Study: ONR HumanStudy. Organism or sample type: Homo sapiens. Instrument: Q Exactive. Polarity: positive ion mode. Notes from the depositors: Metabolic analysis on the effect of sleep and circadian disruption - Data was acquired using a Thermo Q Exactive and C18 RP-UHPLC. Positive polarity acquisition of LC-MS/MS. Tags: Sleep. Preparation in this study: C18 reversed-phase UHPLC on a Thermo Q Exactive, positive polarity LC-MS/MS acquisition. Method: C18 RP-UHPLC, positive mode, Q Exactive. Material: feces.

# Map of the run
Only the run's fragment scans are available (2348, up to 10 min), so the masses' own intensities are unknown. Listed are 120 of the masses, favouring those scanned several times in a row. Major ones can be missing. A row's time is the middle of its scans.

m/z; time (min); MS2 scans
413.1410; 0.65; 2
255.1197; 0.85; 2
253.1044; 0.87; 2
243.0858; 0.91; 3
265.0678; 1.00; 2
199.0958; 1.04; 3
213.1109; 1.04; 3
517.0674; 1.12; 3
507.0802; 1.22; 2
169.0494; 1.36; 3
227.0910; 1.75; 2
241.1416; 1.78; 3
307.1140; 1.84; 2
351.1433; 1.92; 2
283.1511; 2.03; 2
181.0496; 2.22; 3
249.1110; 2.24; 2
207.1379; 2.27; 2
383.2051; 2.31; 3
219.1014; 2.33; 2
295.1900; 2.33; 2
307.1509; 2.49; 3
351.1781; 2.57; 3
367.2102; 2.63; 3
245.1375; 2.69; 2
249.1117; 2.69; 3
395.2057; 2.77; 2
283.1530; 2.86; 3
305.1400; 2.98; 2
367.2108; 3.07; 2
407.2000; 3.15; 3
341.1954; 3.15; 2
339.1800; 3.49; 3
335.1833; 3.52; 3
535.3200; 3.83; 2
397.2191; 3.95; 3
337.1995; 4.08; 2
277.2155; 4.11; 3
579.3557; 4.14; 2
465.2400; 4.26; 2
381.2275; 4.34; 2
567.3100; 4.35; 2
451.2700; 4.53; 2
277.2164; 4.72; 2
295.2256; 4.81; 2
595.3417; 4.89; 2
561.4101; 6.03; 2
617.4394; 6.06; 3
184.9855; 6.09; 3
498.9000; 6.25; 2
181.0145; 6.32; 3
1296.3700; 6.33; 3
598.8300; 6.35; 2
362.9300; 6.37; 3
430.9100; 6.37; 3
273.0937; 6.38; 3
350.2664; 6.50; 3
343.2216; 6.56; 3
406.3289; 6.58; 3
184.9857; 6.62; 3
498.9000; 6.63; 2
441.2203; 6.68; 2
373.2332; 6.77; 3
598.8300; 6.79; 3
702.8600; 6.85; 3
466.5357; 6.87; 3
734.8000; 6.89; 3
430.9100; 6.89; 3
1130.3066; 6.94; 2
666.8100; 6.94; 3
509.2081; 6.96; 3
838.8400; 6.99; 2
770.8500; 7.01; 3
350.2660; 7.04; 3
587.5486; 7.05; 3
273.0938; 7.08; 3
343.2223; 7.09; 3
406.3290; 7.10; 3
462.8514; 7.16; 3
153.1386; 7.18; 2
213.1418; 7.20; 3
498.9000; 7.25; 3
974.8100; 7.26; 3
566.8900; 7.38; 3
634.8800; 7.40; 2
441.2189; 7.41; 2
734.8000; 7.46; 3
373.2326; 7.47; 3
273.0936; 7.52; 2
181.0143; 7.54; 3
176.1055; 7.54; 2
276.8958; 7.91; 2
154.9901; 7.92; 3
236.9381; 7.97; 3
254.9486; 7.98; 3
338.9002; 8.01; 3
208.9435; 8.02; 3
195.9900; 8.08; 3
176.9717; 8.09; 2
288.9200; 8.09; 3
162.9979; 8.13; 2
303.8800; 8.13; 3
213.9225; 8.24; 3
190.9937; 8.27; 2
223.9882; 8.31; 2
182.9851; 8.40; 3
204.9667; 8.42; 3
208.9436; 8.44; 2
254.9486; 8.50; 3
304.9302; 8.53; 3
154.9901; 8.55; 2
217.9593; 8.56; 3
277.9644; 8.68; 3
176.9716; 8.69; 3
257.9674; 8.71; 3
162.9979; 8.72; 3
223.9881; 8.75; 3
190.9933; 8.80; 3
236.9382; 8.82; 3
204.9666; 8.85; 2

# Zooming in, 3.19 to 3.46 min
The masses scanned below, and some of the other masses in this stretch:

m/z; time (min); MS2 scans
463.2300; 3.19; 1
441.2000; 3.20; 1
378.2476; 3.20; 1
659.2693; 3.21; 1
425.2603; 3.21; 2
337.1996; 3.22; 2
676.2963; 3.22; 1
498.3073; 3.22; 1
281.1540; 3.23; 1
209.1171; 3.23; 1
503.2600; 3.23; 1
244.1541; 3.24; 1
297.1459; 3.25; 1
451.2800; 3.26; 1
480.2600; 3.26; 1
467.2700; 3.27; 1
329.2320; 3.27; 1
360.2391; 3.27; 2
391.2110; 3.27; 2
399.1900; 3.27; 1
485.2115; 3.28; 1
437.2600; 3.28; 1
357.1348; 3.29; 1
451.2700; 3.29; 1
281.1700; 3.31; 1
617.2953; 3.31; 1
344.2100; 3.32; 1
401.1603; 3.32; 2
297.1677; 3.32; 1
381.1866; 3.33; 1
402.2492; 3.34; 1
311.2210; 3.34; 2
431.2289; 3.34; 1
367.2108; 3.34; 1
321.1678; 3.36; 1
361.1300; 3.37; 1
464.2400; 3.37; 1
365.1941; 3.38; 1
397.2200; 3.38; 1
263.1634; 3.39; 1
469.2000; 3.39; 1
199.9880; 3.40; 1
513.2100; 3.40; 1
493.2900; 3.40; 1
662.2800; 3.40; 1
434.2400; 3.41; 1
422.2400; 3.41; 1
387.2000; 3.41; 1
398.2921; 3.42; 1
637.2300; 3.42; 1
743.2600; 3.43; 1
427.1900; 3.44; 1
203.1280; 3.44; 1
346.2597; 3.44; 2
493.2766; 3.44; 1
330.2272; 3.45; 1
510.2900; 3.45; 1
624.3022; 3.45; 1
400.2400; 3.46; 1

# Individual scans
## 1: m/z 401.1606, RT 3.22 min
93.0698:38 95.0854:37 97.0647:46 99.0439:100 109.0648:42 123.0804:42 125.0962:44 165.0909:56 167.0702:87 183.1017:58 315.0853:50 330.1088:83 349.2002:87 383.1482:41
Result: Ion formula probably C22H25O7+.
Annotated peaks:
  93.0698: C7H9+
  95.0854: C7H11+
  97.0647: C6H9O+
  99.0439: C5H7O2+
  109.0648: C7H9O+
  165.0909: C10H13O2+
  167.0702: C9H11O3+
  183.1017: C10H15O3+
  315.0853: C17H15O6+ (C5H10O lost)
  383.1482: C22H23O6+ (H2O lost)

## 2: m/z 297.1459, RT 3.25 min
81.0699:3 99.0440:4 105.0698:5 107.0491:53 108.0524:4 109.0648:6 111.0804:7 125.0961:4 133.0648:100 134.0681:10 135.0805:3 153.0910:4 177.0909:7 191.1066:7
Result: Ion formula probably C19H21O3+. A better scan would help confirm this.
Annotated peaks:
  105.0698: C8H9+ (C11H12O3 lost)
  107.0491: C7H7O+ (C12H14O2 lost)
  109.0648: C7H9O+ (C12H12O2 lost)
  111.0804: C7H11O+ (C12H10O2 lost)
  133.0648: C9H9O+ (C10H12O2 lost)
  177.0909: C11H13O2+ (C8H8O lost)
  191.1066: C12H15O2+ (C7H6O lost)

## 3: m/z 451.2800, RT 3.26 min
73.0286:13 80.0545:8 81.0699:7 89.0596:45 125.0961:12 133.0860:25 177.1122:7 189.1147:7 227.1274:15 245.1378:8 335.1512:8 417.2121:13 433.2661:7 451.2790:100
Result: Tentative formulas, best first: C24H39N2O6+, score 0.42. Small ions: 89.0596 C4H9O2+, 73.0286 C3H5O2+. Often a marker: 89.0596 (polyethylene glycol unit); isomers are possible.

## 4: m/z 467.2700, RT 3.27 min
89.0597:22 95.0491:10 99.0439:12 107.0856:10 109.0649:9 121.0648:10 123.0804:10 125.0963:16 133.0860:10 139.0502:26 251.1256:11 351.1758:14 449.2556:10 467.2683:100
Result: Small ions: 89.0597 C4H9O2+. Often a marker: 89.0597 (polyethylene glycol unit); isomers are possible.

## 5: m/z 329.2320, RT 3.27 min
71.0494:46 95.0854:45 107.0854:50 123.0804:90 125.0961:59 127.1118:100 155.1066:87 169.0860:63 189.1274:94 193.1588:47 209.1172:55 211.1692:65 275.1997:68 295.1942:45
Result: Likely formula C18H32O5 ([M+H]+, ion C18H33O5+).
Annotated peaks:
  71.0494: C4H7O+
  95.0854: C7H11+
  107.0854: C8H11+
  127.1118: C8H15O+
  155.1066: C9H15O2+ (C9H18O3 lost)
  169.0860: C9H13O3+ (C9H20O2 lost)
  193.1588: C13H21O+ (C5H12O4 lost)
  211.1692: C13H23O2+ (C5H10O3 lost)
  275.1997: C18H27O2+ (3 H2O lost)

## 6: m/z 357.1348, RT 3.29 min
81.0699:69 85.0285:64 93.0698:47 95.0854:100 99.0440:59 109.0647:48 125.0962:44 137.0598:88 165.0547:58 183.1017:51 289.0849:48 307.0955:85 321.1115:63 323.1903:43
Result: Ion formula probably C20H21O6+. A better scan would help confirm this.
Structure candidates for C20H20O6 [M+H]+, most likely first:
  Balanophonin, COc1cc(C2Oc3c(OC)cc(C=CC=O)cc3C2CO)ccc1O 0.31
  COc1cc2c(cc1O)-c1c(OC)cc(C=CC=O)cc1C(CO)C2O 0.03
  not listed 0.66
Annotated peaks:
  81.0699: C6H9+
  85.0285: C4H5O2+
  93.0698: C7H9+
  95.0854: C7H11+
  99.0440: C5H7O2+
  109.0647: C7H9O+
  137.0598: C8H9O2+
  165.0547: C9H9O3+ (C11H12O3 lost)
  183.1017: C10H15O3+ (C10H6O3 lost)
  289.0849: C19H13O3+
  307.0955: C19H15O4+
  321.1115: C20H17O4+ (2 H2O lost)

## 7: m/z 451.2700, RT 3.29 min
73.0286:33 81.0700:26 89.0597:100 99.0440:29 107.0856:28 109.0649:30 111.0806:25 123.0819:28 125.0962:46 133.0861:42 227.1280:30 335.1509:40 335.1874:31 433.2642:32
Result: Tentative formulas, best first: C25H39O7+, score 0.44. Small ions: 89.0597 C4H9O2+, 73.0286 C3H5O2+. Often a marker: 89.0597 (polyethylene glycol unit); isomers are possible.

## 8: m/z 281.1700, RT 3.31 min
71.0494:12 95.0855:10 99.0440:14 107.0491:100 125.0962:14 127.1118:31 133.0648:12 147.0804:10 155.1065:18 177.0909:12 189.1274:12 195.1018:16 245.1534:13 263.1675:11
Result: Not annotated.

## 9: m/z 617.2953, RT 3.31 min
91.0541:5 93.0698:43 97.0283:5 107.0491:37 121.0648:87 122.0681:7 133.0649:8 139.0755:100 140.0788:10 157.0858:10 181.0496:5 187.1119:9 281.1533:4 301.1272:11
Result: Ion formula probably C33H45O11+.
Annotated peaks:
  91.0541: C7H7+
  93.0698: C7H9+
  97.0283: C5H5O2+
  107.0491: C7H7O+
  121.0648: C8H9O+
  133.0649: C9H9O+
  139.0755: C8H11O2+
  157.0858: C8H13O3+
  181.0496: C9H9O4+
  187.1119: C13H15O+
  281.1533: C19H21O2+
  301.1272: C14H21O7+

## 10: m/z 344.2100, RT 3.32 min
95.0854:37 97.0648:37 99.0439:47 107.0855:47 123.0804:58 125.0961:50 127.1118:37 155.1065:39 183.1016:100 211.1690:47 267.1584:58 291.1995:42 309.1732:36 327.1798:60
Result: Ion formula probably C17H30NO6+. A better scan would help confirm this.
Annotated peaks:
  95.0854: C7H11+
  97.0648: C6H9O+
  99.0439: C5H7O2+
  107.0855: C8H11+
  127.1118: C8H15O+
  155.1065: C9H15O2+ (C8H15NO4 lost)
  183.1016: C10H15O3+ (C7H15NO3 lost)
  211.1690: C13H23O2+ (C4H7NO4 lost)
  267.1584: C15H23O4+ (C2H7NO2 lost)
  327.1798: C17H27O6+ (NH3 lost)

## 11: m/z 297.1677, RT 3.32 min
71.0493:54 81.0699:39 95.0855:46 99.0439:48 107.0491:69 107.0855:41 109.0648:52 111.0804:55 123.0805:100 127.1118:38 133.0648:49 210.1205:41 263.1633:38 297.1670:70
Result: Ion formula probably C16H25O5+. A better scan would help confirm this.
Annotated peaks:
  71.0493: C4H7O+
  81.0699: C6H9+
  95.0855: C7H11+
  99.0439: C5H7O2+ (C11H18O3 lost)
  107.0491: C7H7O+ (C9H18O4 lost)
  107.0855: C8H11+ (C8H14O5 lost)
  109.0648: C7H9O+ (C9H16O4 lost)
  111.0804: C7H11O+ (C9H14O4 lost)
  127.1118: C8H15O+ (C8H10O4 lost)
  133.0648: C9H9O+ (C7H16O4 lost)
  297.1670: C16H25O5+ (precursor)

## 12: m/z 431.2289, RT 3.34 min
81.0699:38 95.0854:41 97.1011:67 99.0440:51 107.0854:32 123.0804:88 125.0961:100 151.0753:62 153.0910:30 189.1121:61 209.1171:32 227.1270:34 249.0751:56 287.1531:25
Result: Ion formula probably C21H35O9+.
Annotated peaks:
  81.0699: C6H9+
  95.0854: C7H11+
  97.1011: C7H13+
  99.0440: C5H7O2+
  107.0854: C8H11+
  151.0753: C9H11O2+
  153.0910: C9H13O2+
  189.1121: C9H17O4+
  209.1171: C12H17O3+
  227.1270: C12H19O4+

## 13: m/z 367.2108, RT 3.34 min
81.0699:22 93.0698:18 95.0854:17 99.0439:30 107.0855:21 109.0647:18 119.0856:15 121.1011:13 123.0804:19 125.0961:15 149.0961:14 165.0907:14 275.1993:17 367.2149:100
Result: Likely formula C20H30O6 ([M+H]+, ion C20H31O6+). A better scan would help confirm this.
Annotated peaks:
  81.0699: C6H9+
  93.0698: C7H9+
  95.0854: C7H11+
  99.0439: C5H7O2+
  107.0855: C8H11+
  109.0647: C7H9O+
  119.0856: C9H11+
  149.0961: C10H13O+
  165.0907: C10H13O2+
  275.1993: C18H27O2+ (C2H4O4 lost)
  367.2149: C20H31O6+ (precursor)

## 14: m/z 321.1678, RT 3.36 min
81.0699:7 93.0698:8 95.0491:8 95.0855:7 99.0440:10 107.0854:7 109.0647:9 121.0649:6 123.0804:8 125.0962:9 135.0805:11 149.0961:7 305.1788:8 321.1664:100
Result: Likely formula C16H26O5 ([M+Na]+, ion C16H26NaO5+). A better scan would help confirm this.
Annotated peaks:
  81.0699: C6H9+
  93.0698: C7H9+
  95.0491: C6H7O+
  95.0855: C7H11+
  99.0440: C5H7O2+
  107.0854: C8H11+
  109.0647: C7H9O+
  121.0649: C8H9O+
  149.0961: C10H13O+ (C6H13NaO4 lost)
  321.1664: C16H26NaO5+ (precursor)

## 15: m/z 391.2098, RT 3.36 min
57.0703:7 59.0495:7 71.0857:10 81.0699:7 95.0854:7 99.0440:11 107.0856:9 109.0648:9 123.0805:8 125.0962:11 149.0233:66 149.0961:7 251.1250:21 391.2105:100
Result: Ion formula probably C22H31O6+. A better scan would help confirm this.
Annotated peaks:
  57.0703: C4H9+
  59.0495: C3H7O+
  71.0857: C5H11+
  81.0699: C6H9+
  95.0854: C7H11+
  99.0440: C5H7O2+
  107.0856: C8H11+
  109.0648: C7H9O+
  149.0233: C8H5O3+
  149.0961: C10H13O+
  391.2105: C22H31O6+ (precursor)

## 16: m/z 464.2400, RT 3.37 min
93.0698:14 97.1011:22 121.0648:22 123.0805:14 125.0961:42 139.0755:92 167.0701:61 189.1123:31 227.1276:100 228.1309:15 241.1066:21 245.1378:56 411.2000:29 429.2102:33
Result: Tentative formulas, best first: C28H34NO5+, score 0.09. Small ions: 97.1011 C7H13+.

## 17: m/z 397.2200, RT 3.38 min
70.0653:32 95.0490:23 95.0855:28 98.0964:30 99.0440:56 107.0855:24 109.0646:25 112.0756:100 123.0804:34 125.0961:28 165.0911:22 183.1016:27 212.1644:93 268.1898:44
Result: Small ions: 98.0964 C6H12N+, 70.0653 C4H8N+. Often a marker: 70.0653 (proline immonium); isomers are possible.

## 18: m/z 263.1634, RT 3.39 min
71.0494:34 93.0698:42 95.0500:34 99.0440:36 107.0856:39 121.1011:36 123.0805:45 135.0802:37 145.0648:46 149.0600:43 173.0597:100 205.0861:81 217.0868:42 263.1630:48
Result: Likely formula C16H22O3 ([M+H]+, ion C16H23O3+).
Annotated peaks:
  71.0494: C4H7O+ (C12H16O2 lost)
  93.0698: C7H9+ (C9H14O3 lost)
  95.0500: C6H7O+ (C10H16O2 lost)
  99.0440: C5H7O2+ (C11H16O lost)
  107.0856: C8H11+ (C8H12O3 lost)
  145.0648: C10H9O+ (C6H14O2 lost)
  149.0600: C9H9O2+ (C7H14O lost)
  205.0861: C12H13O3+ (C4H10 lost)
  263.1630: C16H23O3+ (precursor)

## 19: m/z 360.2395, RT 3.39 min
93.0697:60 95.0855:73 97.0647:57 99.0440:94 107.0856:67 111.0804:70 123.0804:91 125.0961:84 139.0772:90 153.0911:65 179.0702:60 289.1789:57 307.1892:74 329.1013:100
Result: Ion formula probably C18H34NO6+. A better scan would help confirm this.
Annotated peaks:
  93.0697: C7H9+
  95.0855: C7H11+
  97.0647: C6H9O+
  99.0440: C5H7O2+
  107.0856: C8H11+
  111.0804: C7H11O+
  153.0911: C9H13O2+
  179.0702: C10H11O3+
  289.1789: C18H25O3+
  307.1892: C18H27O4+ (2 H2O + NH3 lost)

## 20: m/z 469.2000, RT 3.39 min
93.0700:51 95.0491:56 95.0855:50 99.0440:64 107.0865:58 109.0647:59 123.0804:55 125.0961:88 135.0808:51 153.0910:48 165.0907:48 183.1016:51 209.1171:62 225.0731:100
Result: Likely formula C21H34O10 ([M+Na]+, ion C21H34NaO10+). A better scan would help confirm this.
Annotated peaks:
  93.0700: C7H9+
  95.0491: C6H7O+
  95.0855: C7H11+
  99.0440: C5H7O2+
  107.0865: C8H11+
  109.0647: C7H9O+
  153.0910: C9H13O2+
  165.0907: C10H13O2+
  183.1016: C10H15O3+
  209.1171: C12H17O3+
  225.0731: C9H14NaO5+

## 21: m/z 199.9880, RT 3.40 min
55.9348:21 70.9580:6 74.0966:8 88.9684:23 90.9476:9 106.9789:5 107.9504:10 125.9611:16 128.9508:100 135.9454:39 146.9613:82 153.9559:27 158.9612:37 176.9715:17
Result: Reads as inorganic or metal-containing ion.

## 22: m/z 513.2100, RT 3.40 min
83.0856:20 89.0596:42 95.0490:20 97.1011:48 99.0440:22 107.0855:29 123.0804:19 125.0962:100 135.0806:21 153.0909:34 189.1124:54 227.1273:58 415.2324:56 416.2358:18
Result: Tentatively the lipid PA 18:2;O4 (C21H37O12P, [M+H]+).
Annotated peaks:
  83.0856: C6H11+
  89.0596: C4H9O2+
  95.0490: C6H7O+
  97.1011: C7H13+
  99.0440: C5H7O2+
  107.0855: C8H11+
  153.0909: C9H13O2+
  189.1124: C9H17O4+
  227.1273: C12H19O4+
  415.2324: C21H35O8+ (H3PO4 lost)

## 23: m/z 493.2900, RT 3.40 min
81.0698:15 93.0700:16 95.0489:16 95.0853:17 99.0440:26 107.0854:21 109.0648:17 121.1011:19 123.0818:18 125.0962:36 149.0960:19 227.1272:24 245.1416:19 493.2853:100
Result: Ion formula probably C24H42N2NaO7+. Another ion of the same compound would help confirm this.
Annotated peaks:
  81.0698: C6H9+
  93.0700: C7H9+
  95.0489: C6H7O+
  95.0853: C7H11+
  99.0440: C5H7O2+
  107.0854: C8H11+
  109.0648: C7H9O+
  149.0960: C10H13O+
  493.2853: C24H42N2NaO7+ (precursor)

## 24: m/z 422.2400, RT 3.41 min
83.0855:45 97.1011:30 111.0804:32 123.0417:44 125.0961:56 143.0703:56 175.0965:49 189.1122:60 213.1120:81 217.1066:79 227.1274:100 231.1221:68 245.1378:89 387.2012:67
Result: Ion formula probably C19H36NO9+.
Annotated peaks:
  83.0855: C6H11+
  97.1011: C7H13+
  111.0804: C7H11O+
  143.0703: C7H11O3+
  175.0965: C8H15O4+
  189.1122: C9H17O4+
  213.1120: C11H17O4+
  217.1066: C10H17O5+
  227.1274: C12H19O4+ (C7H17NO5 lost)
  231.1221: C11H19O5+ (C8H17NO4 lost)
  245.1378: C12H21O5+ (C7H15NO4 lost)
  387.2012: C19H31O8+ (H2O + NH3 lost)

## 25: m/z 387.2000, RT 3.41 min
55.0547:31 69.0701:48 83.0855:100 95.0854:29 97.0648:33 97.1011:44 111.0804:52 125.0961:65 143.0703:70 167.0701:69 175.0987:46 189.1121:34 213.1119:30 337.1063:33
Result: Likely formula C19H30O8 ([M+H]+, ion C19H31O8+). A better scan would help confirm this.
Annotated peaks:
  55.0547: C4H7+
  69.0701: C5H9+
  83.0855: C6H11+
  95.0854: C7H11+
  97.0648: C6H9O+
  97.1011: C7H13+
  111.0804: C7H11O+
  143.0703: C7H11O3+
  167.0701: C9H11O3+
  189.1121: C9H17O4+ (C10H14O4 lost)
  213.1119: C11H17O4+ (C8H14O4 lost)

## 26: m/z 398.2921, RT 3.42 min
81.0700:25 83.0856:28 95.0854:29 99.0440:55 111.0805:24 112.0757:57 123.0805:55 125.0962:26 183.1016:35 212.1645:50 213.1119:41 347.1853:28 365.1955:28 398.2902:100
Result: Tentative formulas, best first: C22H40NO5+, score 0.12. Small ions: 83.0856 C6H11+.

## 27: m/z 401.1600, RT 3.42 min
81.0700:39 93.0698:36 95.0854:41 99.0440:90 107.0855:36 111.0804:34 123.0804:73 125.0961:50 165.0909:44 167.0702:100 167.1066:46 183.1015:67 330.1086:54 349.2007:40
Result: Tentative formulas, best first: C22H25O7+, score 0.74; C23H21N4O3+, score 0.08. Assuming C22H25O7+: fragment formulas: 183.1015 C10H15O3+, 167.1066 C10H15O2+, 167.0702 C9H11O3+, 165.0909 C10H13O2+, 111.0804 C7H11O+, 107.0855 C8H11+, 99.0440 C5H7O2+, 95.0854 C7H11+, 93.0698 C7H9+, 81.0700 C6H9+.

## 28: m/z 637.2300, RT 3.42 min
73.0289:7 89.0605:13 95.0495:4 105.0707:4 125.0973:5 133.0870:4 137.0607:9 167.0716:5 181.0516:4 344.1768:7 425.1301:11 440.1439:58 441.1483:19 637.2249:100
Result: Ion formula probably C32H38NaO12+. A better scan would help confirm this.
Structure candidates for C32H38O12 [M+Na]+, most likely first:
  buddlenol C, COc1cc(C(O)C(CO)Oc2c(OC)cc(C3OCC4C(c5cc(OC)c(O)c(OC)c5)OCC34)cc2OC)ccc1O 0.13
  COc1ccc(C(O)C(CO)Oc2c(OC)cc(C3OCC4C(c5cc(OC)c(O)c(OC)c5)OCC34)cc2OC)cc1O 0.10
  COc1cc(C(O)C(CO)Oc2c(OC)cc(C3OC(c4cc(OC)c(O)c(OC)c4)C4COCC34)cc2OC)ccc1O 0.06
  COc1cc(C2OCC3C(c4cc(OC)c(OC(CO)C(O)c5cccc(O)c5OC)c(OC)c4)OCC23)cc(OC)c1O 0.05
  not listed 0.66
Annotated peaks:
  73.0289: C3H5O2+
  89.0605: C4H9O2+
  95.0495: C6H7O+
  105.0707: C8H9+
  133.0870: C6H13O3+
  137.0607: C8H9O2+
  167.0716: C9H11O3+
  637.2249: C32H38NaO12+ (precursor)

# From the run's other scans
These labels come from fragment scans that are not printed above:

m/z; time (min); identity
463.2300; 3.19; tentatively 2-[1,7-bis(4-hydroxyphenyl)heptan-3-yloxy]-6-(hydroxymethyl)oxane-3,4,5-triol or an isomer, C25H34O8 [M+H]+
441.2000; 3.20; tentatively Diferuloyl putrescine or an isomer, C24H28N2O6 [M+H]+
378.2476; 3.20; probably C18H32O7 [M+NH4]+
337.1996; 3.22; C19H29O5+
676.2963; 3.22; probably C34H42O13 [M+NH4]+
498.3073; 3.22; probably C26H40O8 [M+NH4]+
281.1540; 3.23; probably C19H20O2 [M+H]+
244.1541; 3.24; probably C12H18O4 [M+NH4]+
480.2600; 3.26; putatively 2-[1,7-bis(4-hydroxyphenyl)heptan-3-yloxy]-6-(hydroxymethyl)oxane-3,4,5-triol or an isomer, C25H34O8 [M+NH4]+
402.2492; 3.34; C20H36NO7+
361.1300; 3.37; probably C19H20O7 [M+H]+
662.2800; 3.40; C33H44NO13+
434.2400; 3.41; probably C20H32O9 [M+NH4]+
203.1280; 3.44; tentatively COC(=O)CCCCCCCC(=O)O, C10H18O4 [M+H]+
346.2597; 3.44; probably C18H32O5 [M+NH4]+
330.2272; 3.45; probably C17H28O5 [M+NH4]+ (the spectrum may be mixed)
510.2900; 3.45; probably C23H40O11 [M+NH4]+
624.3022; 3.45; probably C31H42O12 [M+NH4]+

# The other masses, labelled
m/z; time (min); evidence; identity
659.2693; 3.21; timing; probably [M+H]+ of the molecule that gives 676.2963 (C34H42O13)
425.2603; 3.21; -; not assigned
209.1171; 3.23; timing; probably [M+H-H2O]+ of the molecule that gives 244.1541 (C12H18O4)
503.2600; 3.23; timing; probably [M+Na]+ of the molecule that gives 498.3073 (C26H40O8)
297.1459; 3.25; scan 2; tentatively C19H21O3+
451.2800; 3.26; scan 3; not assigned
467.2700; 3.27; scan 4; not assigned
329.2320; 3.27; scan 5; probably C18H32O5 [M+H]+
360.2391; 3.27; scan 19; tentatively C18H34NO6+
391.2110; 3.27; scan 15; tentatively C22H31O6+
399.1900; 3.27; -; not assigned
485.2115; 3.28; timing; probably [M+Na]+ of the molecule that gives 480.2600 (C25H34O8)
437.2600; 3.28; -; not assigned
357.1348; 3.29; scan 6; tentatively C20H21O6+
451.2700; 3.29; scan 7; not assigned
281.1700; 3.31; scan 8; not assigned
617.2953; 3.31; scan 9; tentatively C33H45O11+
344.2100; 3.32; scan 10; tentatively C17H30NO6+
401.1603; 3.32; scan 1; tentatively C22H25O7+
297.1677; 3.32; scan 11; tentatively C16H25O5+
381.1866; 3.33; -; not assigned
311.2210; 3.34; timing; probably [M+H-H2O]+ of the molecule that gives 329.2320 (C18H32O5)
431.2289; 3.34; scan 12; tentatively C21H35O9+
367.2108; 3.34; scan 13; probably C20H30O6 [M+H]+
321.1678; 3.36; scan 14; probably C16H26O5 [M+Na]+
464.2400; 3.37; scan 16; not assigned
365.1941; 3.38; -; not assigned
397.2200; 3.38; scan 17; not assigned
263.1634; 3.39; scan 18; probably C16H22O3 [M+H]+
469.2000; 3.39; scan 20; probably C21H34O10 [M+Na]+
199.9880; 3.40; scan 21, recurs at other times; probably an inorganic or metal-containing ion (perhaps background, or a peak's tail)
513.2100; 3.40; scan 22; tentatively PA 18:2;O4, C21H37O12P [M+H]+
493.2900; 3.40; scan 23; tentatively C24H42N2NaO7+
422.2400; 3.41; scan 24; tentatively C19H36NO9+
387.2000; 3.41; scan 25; probably C19H30O8 [M+H]+
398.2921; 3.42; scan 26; not assigned
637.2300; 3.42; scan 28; tentatively C32H38NaO12+
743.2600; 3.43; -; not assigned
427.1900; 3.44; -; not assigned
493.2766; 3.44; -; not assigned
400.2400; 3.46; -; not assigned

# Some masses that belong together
- At 3.22 min, 2 masses probably come from one molecule, C34H42O13: 676.2963 [M+NH4]+ and 659.2693 [M+H]+.
- At 3.22 min, 2 masses probably come from one molecule, C26H40O8: 498.3073 [M+NH4]+ and 503.2600 [M+Na]+.
- At 3.24 min, 2 masses probably come from one molecule, C12H18O4: 244.1541 [M+NH4]+ and 209.1171 [M+H-H2O]+.
- At 3.26 min, 2 masses probably come from one molecule, putatively 2-[1,7-bis(4-hydroxyphenyl)heptan-3-yloxy]-6-(hydroxymethyl)oxane-3,4,5-triol or an isomer (C25H34O8): 480.2600 [M+NH4]+ and 485.2115 [M+Na]+.
- At 3.27 min, 2 masses probably come from one molecule, C18H32O5: 329.2320 [M+H]+ and 311.2210 [M+H-H2O]+.